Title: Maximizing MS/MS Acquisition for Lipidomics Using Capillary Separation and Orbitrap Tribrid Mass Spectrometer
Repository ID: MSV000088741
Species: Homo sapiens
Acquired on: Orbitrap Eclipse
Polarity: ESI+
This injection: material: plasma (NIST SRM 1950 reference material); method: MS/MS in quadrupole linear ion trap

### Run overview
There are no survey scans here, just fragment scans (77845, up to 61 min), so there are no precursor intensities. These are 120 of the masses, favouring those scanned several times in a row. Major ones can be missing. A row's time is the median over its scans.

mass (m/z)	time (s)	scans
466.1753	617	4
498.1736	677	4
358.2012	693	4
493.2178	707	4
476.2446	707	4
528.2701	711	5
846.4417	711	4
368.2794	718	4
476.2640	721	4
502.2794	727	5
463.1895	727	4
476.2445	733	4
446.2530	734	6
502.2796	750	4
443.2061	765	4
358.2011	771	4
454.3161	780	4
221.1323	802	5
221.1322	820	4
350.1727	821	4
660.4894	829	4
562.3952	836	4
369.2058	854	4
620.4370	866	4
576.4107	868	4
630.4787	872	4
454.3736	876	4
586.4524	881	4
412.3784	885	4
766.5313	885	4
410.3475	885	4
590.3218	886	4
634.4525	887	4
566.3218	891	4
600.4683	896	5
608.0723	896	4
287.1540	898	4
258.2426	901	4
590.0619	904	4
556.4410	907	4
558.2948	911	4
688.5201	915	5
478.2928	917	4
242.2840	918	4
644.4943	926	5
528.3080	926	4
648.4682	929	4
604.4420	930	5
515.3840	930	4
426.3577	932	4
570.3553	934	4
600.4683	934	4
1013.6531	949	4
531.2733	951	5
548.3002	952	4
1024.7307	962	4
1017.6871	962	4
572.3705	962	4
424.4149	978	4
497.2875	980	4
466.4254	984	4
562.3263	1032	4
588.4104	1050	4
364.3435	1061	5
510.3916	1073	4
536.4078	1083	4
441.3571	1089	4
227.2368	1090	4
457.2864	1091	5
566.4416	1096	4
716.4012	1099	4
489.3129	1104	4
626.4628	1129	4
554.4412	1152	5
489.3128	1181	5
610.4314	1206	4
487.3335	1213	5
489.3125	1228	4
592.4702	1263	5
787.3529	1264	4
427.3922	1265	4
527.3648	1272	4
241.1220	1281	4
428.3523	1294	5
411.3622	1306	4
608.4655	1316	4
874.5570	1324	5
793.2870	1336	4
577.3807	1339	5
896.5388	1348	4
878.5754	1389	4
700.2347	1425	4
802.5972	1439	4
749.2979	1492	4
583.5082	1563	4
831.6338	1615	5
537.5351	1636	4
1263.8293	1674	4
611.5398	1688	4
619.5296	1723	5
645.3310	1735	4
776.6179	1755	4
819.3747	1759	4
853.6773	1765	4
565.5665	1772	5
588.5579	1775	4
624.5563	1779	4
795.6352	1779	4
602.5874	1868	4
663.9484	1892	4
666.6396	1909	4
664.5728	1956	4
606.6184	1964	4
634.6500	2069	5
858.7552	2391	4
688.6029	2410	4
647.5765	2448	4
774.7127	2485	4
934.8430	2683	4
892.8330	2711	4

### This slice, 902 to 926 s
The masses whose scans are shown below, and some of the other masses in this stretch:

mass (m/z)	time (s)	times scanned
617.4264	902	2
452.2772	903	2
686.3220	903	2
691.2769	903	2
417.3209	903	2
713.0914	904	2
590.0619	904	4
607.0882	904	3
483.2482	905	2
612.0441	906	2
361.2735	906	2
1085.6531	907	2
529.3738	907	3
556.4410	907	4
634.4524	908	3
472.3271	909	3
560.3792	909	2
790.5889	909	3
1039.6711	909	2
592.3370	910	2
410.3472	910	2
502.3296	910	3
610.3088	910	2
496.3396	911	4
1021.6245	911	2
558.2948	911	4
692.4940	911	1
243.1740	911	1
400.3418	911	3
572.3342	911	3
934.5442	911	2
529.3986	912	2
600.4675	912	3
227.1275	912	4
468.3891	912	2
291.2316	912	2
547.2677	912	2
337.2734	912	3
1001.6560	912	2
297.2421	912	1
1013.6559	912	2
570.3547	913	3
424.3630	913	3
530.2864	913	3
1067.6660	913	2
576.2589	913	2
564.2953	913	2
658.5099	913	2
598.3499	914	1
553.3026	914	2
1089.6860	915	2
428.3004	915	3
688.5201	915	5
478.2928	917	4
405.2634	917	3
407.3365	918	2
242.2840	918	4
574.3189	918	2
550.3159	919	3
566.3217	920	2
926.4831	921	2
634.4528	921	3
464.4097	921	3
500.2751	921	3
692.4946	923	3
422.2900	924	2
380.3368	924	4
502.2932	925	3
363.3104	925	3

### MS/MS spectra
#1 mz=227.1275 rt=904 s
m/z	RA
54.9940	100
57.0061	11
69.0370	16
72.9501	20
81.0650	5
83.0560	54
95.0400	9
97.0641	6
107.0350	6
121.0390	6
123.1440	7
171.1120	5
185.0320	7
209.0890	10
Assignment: Ion formula C12H19O4+; adduct and structure open. A better scan would help confirm this. Some main peaks are unassigned, so the spectrum may be mixed.

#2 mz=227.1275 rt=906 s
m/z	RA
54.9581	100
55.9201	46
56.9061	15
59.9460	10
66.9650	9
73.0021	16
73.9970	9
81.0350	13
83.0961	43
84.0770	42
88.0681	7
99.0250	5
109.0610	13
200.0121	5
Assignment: Ion formula C12H19O4+; adduct and structure open. A better scan would help confirm this. Some main peaks are unassigned, so the spectrum may be mixed.

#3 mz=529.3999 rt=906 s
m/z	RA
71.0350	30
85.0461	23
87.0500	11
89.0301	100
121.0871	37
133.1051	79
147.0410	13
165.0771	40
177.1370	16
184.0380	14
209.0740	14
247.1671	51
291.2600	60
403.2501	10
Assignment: Best ion formula, uncertain: C32H53N2O4+. Some main peaks are unassigned, so the spectrum may be mixed.

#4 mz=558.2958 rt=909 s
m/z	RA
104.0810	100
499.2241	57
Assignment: Best ion formula, uncertain: C26H50KNO7P+. This ion alone may not settle the call. Some main peaks are unassigned, so the spectrum may be mixed.

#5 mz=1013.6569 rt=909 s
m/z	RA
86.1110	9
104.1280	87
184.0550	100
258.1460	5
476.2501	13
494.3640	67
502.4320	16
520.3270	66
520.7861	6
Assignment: A weak lead: LPC 16:0, C24H50NO7P, [2M+Na]+. This ion alone may not settle the call.

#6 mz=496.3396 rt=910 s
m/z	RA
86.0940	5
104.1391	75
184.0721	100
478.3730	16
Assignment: Best ion formula, uncertain: C24H51NO7P+.

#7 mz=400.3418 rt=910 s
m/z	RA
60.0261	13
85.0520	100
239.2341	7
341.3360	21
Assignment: Best ion formula, uncertain: C23H46NO4+.

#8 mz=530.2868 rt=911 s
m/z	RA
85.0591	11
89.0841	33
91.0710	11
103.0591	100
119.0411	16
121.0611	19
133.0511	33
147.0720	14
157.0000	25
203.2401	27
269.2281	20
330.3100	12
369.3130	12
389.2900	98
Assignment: Ion formula C26H45NO8P+; adduct and structure open. A better scan would help confirm this.

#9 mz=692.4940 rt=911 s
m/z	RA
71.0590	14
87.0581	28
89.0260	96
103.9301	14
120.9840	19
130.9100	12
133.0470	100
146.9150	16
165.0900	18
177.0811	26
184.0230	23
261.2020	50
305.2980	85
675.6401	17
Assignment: Ion formula C36H70NO11+; adduct and structure open. A better scan would help confirm this. Some main peaks are unassigned, so the spectrum may be mixed.

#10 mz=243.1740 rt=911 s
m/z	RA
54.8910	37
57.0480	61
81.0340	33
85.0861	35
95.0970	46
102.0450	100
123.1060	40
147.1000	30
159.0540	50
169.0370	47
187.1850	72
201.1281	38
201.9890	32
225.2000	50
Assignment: No confident match or formula.

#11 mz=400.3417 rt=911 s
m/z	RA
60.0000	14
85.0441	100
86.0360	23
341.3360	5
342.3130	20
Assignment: Best ion formula, uncertain: C23H46NO4+. A better scan would help confirm this. Some main peaks are unassigned, so the spectrum may be mixed.

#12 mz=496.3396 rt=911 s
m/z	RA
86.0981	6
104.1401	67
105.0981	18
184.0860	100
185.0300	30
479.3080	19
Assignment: Best ion formula, uncertain: C24H51NO7P+. A better scan would help confirm this.

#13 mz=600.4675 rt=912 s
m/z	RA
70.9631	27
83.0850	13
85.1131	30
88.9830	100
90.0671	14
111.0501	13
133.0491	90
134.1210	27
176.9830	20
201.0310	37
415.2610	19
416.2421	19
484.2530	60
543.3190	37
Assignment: Ion formula C30H66NO10+; adduct and structure open. A better scan would help confirm this. Some main peaks are unassigned, so the spectrum may be mixed.

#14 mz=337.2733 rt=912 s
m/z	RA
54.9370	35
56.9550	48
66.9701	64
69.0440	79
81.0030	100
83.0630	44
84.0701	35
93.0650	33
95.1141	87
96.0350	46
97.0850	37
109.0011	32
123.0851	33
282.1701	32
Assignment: Ion formula C21H37O3+; adduct and structure open. A better scan would help confirm this. Some main peaks are unassigned, so the spectrum may be mixed.

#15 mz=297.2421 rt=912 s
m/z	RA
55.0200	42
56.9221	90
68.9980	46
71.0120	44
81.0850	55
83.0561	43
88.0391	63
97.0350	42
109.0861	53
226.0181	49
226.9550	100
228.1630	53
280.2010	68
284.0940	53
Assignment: Unassigned.

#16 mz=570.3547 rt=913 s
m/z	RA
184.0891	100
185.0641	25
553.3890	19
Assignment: Probably LPC 22:5, C30H52NO7P, as [M+H]+. A better scan would help confirm this.

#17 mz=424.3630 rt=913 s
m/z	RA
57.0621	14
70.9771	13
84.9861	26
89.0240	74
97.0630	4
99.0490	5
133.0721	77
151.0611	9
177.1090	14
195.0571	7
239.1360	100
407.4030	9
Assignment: Ion formula C22H50NO6+; adduct and structure open. A better scan would help confirm this.

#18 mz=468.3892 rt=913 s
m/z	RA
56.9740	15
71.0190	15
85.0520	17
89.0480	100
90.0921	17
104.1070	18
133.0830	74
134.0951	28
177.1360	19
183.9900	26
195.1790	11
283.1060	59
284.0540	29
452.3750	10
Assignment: Best ion formula, uncertain: C24H54NO7+. A better scan would help confirm this. Some main peaks are unassigned, so the spectrum may be mixed.

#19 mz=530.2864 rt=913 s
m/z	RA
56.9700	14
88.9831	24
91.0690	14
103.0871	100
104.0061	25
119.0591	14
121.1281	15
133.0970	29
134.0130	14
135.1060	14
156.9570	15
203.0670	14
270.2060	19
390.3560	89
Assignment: Ion formula C26H45NO8P+; adduct and structure open. A better scan would help confirm this. Some main peaks are unassigned, so the spectrum may be mixed.

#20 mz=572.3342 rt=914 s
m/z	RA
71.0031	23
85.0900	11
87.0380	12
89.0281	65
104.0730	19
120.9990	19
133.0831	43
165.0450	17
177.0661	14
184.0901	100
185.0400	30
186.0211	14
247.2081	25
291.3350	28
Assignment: Unassigned.

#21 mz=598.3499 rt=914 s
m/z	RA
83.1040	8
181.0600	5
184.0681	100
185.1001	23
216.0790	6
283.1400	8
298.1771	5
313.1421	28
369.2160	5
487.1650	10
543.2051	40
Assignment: Fragment formulas: 313.1421 C19H21O4+, 298.1771 C12H29NO5P+. Best ion formula, uncertain: C31H53NO8P+. Some main peaks are unassigned, so the spectrum may be mixed.

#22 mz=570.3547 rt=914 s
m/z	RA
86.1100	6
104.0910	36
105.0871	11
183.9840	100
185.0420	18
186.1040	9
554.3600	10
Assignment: Ion formula C30H53NO7P+; adduct and structure open. A better scan would help confirm this. Some main peaks are unassigned, so the spectrum may be mixed.

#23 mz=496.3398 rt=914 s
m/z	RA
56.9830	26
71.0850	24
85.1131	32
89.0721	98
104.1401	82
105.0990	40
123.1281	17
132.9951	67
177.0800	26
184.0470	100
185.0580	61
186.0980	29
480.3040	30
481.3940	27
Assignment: Best ion formula, uncertain: C24H51NO7P+. Some main peaks are unassigned, so the spectrum may be mixed.

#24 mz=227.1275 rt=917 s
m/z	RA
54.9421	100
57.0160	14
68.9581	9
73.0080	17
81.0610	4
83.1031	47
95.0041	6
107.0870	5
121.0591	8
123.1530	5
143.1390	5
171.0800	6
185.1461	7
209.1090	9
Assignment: Ion formula C12H19O4+; adduct and structure open. A better scan would help confirm this. Some main peaks are unassigned, so the spectrum may be mixed.

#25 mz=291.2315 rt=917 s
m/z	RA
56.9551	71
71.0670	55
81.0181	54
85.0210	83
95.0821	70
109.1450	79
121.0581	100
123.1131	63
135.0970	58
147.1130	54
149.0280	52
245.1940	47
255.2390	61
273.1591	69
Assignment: Best ion formula, uncertain: C19H31O2+. A better scan would help confirm this. Some main peaks are unassigned, so the spectrum may be mixed.

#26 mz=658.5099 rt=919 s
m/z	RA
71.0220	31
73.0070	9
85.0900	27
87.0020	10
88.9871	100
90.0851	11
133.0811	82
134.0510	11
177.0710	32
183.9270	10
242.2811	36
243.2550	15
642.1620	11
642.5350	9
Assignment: Best ion formula, uncertain: C33H72NO11+. Some main peaks are unassigned, so the spectrum may be mixed.

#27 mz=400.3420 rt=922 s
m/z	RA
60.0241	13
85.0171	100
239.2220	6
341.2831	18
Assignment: Best ion formula, uncertain: C23H46NO4+.

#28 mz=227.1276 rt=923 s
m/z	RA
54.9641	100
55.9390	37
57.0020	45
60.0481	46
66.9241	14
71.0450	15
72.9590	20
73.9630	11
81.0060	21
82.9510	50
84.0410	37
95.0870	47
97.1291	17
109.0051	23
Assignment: Ion formula C12H19O4+; adduct and structure open. A better scan would help confirm this. Some main peaks are unassigned, so the spectrum may be mixed.

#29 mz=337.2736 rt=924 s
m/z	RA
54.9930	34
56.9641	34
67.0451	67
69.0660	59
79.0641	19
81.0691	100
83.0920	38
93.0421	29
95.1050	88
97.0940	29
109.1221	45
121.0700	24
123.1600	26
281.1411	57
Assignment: Ion formula C21H37O3+; adduct and structure open. Some main peaks are unassigned, so the spectrum may be mixed.

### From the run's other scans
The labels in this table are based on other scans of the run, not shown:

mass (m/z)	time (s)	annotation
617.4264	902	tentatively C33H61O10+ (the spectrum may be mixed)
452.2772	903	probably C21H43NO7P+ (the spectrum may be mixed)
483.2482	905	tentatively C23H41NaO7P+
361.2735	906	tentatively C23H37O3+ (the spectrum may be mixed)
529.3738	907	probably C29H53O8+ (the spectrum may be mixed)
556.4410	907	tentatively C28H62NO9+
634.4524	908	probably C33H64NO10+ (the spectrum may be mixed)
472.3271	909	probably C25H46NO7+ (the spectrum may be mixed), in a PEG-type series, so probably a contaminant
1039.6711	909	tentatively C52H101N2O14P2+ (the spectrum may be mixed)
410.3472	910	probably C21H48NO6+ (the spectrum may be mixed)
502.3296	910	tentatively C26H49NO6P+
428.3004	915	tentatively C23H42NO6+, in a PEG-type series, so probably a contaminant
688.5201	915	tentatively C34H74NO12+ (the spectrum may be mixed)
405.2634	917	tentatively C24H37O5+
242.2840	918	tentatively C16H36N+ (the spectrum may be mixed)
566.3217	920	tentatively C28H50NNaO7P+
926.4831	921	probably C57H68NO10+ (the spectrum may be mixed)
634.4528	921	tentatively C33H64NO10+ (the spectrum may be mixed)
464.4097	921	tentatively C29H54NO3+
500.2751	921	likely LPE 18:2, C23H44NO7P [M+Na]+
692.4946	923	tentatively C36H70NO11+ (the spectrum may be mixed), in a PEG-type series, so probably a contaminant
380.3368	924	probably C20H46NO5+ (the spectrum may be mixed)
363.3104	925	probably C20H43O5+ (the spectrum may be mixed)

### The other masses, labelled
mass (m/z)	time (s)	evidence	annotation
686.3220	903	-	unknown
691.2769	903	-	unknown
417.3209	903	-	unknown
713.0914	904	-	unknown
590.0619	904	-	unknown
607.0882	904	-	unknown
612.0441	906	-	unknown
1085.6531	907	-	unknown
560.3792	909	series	likely an ethoxylated polymer, in a series 44.026 Da apart in neutral mass
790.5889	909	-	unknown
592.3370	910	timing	probably [M+Na]+ of the molecule that gives 570.3547 (likely LPC 22:5)
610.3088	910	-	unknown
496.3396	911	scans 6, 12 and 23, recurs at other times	tentatively C24H51NO7P+ (perhaps background, or a peak's tail)
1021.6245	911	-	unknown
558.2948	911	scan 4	tentatively C26H50KNO7P+ (the spectrum may be mixed)
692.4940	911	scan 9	probably C36H70NO11+ (the spectrum may be mixed)
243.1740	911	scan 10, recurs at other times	unknown (perhaps background, or a peak's tail)
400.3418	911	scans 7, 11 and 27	tentatively C23H46NO4+
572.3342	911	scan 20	unknown
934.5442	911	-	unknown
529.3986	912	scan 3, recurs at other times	tentatively C32H53N2O4+ (the spectrum may be mixed) (perhaps background, or a peak's tail)
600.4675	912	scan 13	probably C30H66NO10+ (the spectrum may be mixed)
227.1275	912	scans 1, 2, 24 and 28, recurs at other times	probably C12H19O4+ (the spectrum may be mixed) (perhaps background, or a peak's tail)
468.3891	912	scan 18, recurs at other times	tentatively C24H54NO7+ (the spectrum may be mixed) (perhaps background, or a peak's tail)
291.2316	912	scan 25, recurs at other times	tentatively C19H31O2+ (the spectrum may be mixed) (perhaps background, or a peak's tail)
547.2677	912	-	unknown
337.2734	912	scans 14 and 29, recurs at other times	probably C21H37O3+ (the spectrum may be mixed) (perhaps background, or a peak's tail)
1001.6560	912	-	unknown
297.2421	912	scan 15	unknown
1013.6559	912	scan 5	tentatively LPC 16:0, C24H50NO7P [2M+Na]+
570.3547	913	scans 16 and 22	likely LPC 22:5, C30H52NO7P [M+H]+
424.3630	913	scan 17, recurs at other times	probably C22H50NO6+ (perhaps background, or a peak's tail)
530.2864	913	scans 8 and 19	probably C26H45NO8P+
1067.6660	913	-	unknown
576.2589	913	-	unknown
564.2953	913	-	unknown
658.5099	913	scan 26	tentatively C33H72NO11+ (the spectrum may be mixed)
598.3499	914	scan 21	tentatively C31H53NO8P+ (the spectrum may be mixed)
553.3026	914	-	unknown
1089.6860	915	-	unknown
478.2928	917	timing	probably [M+H]+ of the molecule that gives 500.2751 (likely LPE 18:2)
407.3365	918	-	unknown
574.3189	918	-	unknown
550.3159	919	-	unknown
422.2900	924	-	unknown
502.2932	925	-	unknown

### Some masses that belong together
- At 913 s, 2 masses probably come from one molecule, likely LPC 22:5 (C30H52NO7P): 570.3547 [M+H]+ and 592.3370 [M+Na]+.
- At 921 s, 2 masses probably come from one molecule, likely LPE 18:2 (C23H44NO7P): 500.2751 [M+Na]+ and 478.2928 [M+H]+.